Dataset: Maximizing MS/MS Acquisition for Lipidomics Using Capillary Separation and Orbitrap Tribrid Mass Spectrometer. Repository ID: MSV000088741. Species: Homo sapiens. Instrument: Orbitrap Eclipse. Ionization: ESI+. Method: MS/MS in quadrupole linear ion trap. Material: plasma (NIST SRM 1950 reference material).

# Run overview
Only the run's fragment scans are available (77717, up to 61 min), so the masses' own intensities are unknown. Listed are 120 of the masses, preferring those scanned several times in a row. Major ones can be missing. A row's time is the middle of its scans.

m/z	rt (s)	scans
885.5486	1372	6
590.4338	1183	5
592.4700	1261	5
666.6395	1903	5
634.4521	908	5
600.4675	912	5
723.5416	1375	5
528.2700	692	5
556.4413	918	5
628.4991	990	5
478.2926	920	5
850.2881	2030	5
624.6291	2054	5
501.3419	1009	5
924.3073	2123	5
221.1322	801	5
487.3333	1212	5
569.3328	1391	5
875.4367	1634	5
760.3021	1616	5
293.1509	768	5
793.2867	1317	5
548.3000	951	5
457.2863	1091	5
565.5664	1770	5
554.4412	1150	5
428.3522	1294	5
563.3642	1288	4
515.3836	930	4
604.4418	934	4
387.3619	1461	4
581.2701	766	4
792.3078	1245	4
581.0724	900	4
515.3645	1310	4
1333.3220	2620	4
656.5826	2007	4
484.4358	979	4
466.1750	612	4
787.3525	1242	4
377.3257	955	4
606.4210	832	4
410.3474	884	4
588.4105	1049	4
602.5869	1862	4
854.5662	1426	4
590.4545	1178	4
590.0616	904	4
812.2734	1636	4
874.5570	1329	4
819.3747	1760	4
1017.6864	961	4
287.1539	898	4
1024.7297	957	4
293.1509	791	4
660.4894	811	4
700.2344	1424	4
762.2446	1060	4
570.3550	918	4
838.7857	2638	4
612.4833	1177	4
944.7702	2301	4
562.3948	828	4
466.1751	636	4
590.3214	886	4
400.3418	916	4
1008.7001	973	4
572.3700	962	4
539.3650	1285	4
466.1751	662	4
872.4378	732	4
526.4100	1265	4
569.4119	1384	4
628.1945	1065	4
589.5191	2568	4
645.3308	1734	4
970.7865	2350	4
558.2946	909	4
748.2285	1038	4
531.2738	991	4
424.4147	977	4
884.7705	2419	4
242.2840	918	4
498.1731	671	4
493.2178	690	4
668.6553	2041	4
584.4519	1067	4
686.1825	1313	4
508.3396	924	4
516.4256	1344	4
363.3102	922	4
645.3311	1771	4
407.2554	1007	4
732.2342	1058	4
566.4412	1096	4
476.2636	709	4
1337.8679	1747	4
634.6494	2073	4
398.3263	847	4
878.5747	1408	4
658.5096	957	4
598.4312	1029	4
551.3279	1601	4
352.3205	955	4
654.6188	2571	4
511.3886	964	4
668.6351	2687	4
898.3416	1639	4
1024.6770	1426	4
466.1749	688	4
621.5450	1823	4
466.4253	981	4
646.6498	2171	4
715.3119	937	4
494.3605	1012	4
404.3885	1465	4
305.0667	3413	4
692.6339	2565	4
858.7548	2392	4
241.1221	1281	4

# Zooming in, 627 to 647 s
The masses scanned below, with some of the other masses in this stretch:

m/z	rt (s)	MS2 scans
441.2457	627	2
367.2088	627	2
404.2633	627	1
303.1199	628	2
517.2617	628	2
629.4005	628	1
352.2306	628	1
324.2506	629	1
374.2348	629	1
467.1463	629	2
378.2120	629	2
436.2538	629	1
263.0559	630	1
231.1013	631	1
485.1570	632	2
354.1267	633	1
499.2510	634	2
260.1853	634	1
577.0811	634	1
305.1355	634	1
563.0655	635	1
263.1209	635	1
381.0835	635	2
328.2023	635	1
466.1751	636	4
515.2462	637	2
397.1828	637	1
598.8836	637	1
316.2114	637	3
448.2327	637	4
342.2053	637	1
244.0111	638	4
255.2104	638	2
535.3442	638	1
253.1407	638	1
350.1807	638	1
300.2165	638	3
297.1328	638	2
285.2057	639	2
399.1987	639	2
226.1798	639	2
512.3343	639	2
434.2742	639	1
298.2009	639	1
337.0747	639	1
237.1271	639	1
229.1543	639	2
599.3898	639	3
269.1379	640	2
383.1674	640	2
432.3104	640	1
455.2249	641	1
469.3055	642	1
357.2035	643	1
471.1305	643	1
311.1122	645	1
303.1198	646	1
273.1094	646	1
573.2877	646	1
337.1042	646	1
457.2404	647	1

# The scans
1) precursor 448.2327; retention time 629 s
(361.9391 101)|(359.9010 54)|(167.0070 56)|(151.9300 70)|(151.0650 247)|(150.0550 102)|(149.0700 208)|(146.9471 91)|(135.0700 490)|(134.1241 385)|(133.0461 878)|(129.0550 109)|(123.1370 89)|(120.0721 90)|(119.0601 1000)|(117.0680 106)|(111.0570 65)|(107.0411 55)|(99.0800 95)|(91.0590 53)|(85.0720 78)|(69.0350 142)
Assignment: No annotation.

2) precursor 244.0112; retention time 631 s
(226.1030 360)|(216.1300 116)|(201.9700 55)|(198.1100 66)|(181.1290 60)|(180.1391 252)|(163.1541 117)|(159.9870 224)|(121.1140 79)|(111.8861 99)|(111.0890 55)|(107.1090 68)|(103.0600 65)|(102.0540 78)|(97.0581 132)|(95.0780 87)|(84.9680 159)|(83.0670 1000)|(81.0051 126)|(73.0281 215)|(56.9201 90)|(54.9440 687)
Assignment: No annotation.

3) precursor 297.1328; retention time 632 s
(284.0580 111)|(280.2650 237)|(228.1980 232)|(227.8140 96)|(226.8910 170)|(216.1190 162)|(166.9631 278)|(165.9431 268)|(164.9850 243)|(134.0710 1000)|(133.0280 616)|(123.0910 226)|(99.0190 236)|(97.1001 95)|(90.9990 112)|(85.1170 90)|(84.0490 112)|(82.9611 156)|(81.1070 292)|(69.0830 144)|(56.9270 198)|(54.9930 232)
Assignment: No annotation.

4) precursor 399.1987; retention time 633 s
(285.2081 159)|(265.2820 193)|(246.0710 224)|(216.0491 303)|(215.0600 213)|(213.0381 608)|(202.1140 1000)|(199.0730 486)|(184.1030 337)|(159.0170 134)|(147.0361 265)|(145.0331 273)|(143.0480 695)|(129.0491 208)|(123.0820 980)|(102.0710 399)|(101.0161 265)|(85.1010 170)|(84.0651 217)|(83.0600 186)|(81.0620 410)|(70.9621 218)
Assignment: No confident match or formula.

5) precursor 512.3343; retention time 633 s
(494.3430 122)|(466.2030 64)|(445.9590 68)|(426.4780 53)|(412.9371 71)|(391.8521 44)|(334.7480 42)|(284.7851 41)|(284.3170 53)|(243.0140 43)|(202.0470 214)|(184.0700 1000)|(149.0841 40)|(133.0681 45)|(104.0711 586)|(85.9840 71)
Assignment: Ion formula probably C24H51NO8P+.

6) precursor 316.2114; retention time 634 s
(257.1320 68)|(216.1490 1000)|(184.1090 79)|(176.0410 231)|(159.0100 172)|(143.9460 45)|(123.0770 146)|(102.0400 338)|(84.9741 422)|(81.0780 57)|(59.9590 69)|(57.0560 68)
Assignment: Composition C16H30NO5+; not identified further. A better scan would help confirm this.

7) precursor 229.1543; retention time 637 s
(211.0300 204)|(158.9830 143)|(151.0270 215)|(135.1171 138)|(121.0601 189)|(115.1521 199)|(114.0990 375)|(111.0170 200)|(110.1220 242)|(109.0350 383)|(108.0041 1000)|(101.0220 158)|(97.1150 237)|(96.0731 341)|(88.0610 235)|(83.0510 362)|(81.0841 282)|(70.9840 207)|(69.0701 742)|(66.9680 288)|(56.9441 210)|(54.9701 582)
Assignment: Ion formula probably C11H21N2O3+. A better scan would help confirm this. Some main peaks are unassigned, so the spectrum may be mixed.

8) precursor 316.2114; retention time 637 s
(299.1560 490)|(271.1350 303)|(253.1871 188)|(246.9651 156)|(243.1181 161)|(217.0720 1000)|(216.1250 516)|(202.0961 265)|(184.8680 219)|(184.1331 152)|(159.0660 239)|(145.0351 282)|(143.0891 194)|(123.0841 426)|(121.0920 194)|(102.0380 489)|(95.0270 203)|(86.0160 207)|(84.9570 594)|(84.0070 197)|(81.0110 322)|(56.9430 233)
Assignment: Composition C16H30NO5+; not identified further. A better scan would help confirm this. Some main peaks are unassigned, so the spectrum may be mixed.

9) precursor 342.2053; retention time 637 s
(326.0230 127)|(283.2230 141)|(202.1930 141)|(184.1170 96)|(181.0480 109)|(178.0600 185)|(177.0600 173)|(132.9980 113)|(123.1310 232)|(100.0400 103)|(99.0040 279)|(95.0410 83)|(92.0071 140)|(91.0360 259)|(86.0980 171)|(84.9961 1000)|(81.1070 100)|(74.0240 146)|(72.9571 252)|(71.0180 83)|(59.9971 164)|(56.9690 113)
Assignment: Not annotated.

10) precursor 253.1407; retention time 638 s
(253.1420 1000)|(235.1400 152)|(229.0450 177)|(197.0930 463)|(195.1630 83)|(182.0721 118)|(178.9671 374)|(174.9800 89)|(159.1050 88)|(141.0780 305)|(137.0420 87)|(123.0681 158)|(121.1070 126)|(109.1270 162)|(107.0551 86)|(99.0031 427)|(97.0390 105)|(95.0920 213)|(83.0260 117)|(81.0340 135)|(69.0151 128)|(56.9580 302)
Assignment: No annotation.

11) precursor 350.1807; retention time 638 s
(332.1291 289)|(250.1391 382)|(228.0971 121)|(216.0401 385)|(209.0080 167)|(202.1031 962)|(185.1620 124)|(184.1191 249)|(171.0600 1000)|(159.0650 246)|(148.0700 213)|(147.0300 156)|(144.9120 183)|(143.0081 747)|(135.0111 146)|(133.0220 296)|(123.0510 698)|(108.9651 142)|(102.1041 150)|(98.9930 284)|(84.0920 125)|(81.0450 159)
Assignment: Unknown.

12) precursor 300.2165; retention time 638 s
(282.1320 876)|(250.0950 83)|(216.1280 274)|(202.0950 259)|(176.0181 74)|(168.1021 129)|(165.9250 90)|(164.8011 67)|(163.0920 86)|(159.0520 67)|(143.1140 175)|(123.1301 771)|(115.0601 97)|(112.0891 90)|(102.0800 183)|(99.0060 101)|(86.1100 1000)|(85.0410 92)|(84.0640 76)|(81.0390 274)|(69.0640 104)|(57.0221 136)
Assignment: Ion formula probably C16H30NO4+. A better scan would help confirm this. Some main peaks are unassigned, so the spectrum may be mixed.

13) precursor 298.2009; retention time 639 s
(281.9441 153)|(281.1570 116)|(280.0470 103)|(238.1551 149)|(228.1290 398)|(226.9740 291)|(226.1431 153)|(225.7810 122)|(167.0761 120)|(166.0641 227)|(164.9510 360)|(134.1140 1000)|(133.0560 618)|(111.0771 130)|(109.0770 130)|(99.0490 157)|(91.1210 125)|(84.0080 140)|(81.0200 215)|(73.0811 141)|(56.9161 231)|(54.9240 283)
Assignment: Ion formula probably C16H28NO4+. Some main peaks are unassigned, so the spectrum may be mixed.

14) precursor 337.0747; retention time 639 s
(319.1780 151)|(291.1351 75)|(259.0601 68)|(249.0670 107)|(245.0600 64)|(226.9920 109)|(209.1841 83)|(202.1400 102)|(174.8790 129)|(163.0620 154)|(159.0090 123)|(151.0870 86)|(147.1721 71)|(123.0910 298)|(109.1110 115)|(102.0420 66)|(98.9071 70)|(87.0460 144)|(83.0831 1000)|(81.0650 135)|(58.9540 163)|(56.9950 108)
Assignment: No confident match or formula.

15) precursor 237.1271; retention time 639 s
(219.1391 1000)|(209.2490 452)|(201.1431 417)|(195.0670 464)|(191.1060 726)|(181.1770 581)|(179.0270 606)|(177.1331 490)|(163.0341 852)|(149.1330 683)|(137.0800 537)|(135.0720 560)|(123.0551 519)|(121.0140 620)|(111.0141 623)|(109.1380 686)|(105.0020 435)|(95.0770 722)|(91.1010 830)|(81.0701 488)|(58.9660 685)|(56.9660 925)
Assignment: Not annotated.

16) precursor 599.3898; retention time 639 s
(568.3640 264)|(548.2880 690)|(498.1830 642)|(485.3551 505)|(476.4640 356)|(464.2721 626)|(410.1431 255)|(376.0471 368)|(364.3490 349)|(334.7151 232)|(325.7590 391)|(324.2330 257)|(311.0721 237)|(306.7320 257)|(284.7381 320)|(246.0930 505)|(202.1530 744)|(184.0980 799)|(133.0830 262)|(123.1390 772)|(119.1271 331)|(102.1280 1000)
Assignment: No annotation.

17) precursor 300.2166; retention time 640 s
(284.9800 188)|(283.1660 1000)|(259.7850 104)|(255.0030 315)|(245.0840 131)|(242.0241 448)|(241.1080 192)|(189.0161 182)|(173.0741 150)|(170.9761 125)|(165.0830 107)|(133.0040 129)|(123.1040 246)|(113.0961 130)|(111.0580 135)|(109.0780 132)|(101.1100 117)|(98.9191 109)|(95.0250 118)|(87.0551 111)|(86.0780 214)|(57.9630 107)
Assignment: Ion formula probably C16H30NO4+. A better scan would help confirm this. Some main peaks are unassigned, so the spectrum may be mixed.

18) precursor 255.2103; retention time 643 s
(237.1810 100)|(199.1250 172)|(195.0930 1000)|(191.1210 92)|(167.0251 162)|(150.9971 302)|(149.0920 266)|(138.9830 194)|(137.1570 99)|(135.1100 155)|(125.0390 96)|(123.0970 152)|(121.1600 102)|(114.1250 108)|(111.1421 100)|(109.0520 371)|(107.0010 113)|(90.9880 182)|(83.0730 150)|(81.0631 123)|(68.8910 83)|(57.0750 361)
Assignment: Unknown.

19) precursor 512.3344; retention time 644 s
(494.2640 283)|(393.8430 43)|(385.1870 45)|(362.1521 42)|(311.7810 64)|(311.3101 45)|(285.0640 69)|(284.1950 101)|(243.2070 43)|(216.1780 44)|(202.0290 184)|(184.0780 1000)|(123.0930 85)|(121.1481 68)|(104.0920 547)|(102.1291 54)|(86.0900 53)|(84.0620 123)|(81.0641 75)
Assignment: Ion formula probably C24H51NO8P+.

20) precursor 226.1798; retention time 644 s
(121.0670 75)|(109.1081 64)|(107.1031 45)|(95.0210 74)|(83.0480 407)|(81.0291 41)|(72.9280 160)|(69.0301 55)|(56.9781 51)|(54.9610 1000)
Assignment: Composition C13H24NO2+; not identified further. A better scan would help confirm this. Some main peaks are unassigned, so the spectrum may be mixed.

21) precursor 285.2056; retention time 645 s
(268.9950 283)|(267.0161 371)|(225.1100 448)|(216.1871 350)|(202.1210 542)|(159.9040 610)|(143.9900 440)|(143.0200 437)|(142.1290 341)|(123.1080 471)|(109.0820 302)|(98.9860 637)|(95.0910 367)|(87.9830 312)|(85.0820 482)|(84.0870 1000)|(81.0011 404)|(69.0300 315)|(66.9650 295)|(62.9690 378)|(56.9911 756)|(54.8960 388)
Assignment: Ion formula probably C16H29O4+. This ion alone may not settle the call. Some main peaks are unassigned, so the spectrum may be mixed.

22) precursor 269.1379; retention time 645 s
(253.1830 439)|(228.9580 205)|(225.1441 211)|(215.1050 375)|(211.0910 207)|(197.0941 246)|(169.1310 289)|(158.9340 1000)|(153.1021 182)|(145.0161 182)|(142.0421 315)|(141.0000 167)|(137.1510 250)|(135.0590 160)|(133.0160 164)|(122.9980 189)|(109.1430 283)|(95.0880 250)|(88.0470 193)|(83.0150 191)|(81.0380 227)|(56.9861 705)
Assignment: Losses from the precursor: 3 H2O to 215.1050.

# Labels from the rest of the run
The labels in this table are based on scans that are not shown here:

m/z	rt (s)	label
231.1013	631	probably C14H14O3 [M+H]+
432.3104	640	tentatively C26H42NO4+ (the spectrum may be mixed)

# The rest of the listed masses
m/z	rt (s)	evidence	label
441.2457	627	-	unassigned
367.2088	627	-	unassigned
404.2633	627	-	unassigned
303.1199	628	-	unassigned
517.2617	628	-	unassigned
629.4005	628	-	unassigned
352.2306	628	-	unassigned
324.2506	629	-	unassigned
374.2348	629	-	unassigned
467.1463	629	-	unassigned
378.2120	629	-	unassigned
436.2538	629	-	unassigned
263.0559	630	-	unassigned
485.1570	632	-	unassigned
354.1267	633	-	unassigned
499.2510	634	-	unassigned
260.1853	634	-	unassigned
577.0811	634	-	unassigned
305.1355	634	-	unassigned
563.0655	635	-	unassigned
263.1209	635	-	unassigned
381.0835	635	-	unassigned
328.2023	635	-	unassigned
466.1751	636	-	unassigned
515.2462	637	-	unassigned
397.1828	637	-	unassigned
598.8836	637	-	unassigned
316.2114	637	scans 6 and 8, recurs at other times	probably C16H30NO5+ (perhaps background, or a peak's tail)
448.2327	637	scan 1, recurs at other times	unassigned (perhaps background, or a peak's tail)
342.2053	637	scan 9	unassigned
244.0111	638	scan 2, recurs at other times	unassigned (perhaps background, or a peak's tail)
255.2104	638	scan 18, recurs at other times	unassigned (perhaps background, or a peak's tail)
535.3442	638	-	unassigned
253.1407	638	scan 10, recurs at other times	unassigned (perhaps background, or a peak's tail)
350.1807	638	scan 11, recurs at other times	unassigned (perhaps background, or a peak's tail)
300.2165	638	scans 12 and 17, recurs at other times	tentatively C16H30NO4+ (the spectrum may be mixed) (perhaps background, or a peak's tail)
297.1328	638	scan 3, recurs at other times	unassigned (perhaps background, or a peak's tail)
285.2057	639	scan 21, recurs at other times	tentatively C16H29O4+ (the spectrum may be mixed) (perhaps background, or a peak's tail)
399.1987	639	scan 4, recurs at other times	unassigned (perhaps background, or a peak's tail)
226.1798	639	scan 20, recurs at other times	probably C13H24NO2+ (the spectrum may be mixed) (perhaps background, or a peak's tail)
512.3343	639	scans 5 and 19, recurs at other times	tentatively C24H51NO8P+ (perhaps background, or a peak's tail)
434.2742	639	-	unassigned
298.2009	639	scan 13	tentatively C16H28NO4+ (the spectrum may be mixed)
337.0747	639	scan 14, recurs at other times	unassigned (perhaps background, or a peak's tail)
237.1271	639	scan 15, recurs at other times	unassigned (perhaps background, or a peak's tail)
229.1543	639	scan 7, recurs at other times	tentatively C11H21N2O3+ (the spectrum may be mixed) (perhaps background, or a peak's tail)
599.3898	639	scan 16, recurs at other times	unassigned (perhaps background, or a peak's tail)
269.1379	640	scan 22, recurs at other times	unassigned (perhaps background, or a peak's tail)
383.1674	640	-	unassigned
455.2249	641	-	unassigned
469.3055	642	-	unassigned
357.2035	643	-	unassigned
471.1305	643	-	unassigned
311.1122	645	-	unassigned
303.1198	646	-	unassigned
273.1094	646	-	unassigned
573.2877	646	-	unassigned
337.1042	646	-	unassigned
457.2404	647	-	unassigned